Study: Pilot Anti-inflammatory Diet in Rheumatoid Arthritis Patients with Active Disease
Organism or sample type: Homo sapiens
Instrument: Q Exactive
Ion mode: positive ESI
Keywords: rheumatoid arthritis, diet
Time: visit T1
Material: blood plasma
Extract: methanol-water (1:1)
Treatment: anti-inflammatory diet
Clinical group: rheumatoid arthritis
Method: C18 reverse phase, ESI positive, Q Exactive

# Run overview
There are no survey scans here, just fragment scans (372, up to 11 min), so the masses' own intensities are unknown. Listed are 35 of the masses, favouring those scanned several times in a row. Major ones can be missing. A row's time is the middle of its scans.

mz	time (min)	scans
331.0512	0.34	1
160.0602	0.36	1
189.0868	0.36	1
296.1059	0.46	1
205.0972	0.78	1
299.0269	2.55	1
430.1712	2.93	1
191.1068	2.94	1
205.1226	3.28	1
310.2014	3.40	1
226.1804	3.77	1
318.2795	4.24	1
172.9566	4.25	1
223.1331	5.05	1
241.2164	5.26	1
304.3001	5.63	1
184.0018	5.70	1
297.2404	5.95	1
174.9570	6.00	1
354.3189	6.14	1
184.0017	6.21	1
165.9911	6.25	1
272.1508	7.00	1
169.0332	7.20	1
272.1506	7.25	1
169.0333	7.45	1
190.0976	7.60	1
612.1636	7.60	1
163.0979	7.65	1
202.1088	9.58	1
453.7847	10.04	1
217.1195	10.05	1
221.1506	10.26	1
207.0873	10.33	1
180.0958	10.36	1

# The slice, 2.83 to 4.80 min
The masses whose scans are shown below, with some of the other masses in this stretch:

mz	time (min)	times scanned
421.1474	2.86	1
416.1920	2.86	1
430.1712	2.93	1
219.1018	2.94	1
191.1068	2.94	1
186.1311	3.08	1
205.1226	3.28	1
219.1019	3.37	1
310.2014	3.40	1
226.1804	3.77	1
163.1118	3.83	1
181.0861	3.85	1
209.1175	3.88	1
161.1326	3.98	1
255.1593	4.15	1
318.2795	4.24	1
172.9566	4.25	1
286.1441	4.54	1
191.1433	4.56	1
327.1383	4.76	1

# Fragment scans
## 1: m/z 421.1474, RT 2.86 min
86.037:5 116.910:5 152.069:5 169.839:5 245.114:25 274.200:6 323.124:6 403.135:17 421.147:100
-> Ion formula probably C19H26NaO9+.

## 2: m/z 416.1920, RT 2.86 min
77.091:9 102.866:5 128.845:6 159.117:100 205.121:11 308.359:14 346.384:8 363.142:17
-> Ion formula probably C19H30NO9+. This ion alone may not settle the call.
Assigned peaks:
  159.117: C12H15+

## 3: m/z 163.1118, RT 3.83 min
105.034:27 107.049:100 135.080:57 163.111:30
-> Ion formula C11H15O+; adduct and structure open.
Assigned peaks:
  163.111: C11H15O+ (precursor)
  135.080: C9H11O+ (loss of C2H4)
  107.049: C7H7O+ (loss of C4H8)
  105.034: C7H5O+ (loss of C4H10)

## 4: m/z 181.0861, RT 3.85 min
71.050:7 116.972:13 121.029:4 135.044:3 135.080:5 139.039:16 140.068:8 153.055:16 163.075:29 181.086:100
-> C10H13O3+; most likely C10H12O3 as [M+H]+. No structure assigned.
Assigned peaks:
  181.086: C10H13O3+ (precursor)
  163.075: C10H11O2+ (loss of H2O)
  153.055: C8H9O3+ (loss of C2H4)
  139.039: C7H7O3+ (loss of C3H6)
  135.080: C9H11O+ (loss of CH2O2)
  135.044: C8H7O2+ (loss of C2H6O)
  121.029: C7H5O2+ (loss of C3H8O)
  71.050: C4H7O+
Ranked candidates for C10H12O3 [M+H]+:
  1-(2,4-Dihydroxyphenyl)-1-butanone, CCCC(=O)c1ccc(O)cc1O 0.07
  4-hydroxy-6-[(E)-pent-1-enyl]pyran-2-one, CCCC=Cc1cc(O)cc(=O)o1 0.05
  other 0.88

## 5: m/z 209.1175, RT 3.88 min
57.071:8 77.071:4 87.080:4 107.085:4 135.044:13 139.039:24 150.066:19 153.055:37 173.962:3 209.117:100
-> Ion formula C12H17O3+; adduct and structure open.
Assigned peaks:
  209.117: C12H17O3+ (precursor)
  153.055: C8H9O3+ (loss of C4H8)
  139.039: C7H7O3+ (loss of C5H10)
  135.044: C8H7O2+ (loss of C4H10O)
  107.085: C8H11+
  87.080: C5H11O+
  57.071: C4H9+

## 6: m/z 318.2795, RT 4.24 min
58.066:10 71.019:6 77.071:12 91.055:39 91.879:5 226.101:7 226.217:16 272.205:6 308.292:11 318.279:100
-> C21H36NO+; most likely C21H36NO as [M]+. No structure assigned. Likely class: Benzene and substituted derivatives. This scan alone may not settle the call.
Assigned peaks:
  318.279: C21H36NO+ (precursor)
  226.217: C14H28NO+ (loss of C7H8)
  91.055: C7H7+
  58.066: C3H8N+
Ranked candidates for C21H36NO [M]+:
  CCCCCCC(=O)CCCCC[N+](C)(C)Cc1ccccc1 (in silico) 0.16
  other 0.84

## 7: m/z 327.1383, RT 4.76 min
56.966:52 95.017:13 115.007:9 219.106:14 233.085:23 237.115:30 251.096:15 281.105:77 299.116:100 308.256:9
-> Probably not a sample metabolite as such: calcium adduct ion, CaC17H23N2O2+.

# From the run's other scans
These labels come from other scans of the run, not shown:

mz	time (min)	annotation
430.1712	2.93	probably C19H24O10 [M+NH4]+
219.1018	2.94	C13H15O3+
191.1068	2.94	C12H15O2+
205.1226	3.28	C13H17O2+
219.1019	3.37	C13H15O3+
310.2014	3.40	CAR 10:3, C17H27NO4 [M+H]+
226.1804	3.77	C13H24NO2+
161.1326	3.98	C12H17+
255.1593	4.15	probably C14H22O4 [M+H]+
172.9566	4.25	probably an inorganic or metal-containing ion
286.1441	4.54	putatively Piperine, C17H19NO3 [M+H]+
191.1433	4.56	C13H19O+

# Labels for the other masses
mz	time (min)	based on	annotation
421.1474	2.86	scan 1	tentatively C19H26NaO9+
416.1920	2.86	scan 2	tentatively C19H30NO9+
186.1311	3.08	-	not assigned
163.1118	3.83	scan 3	C11H15O+
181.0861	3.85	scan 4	probably C10H12O3 [M+H]+
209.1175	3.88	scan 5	C12H17O3+
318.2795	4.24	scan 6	probably C21H36NO [M]+
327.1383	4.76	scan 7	probably a calcium adduct ion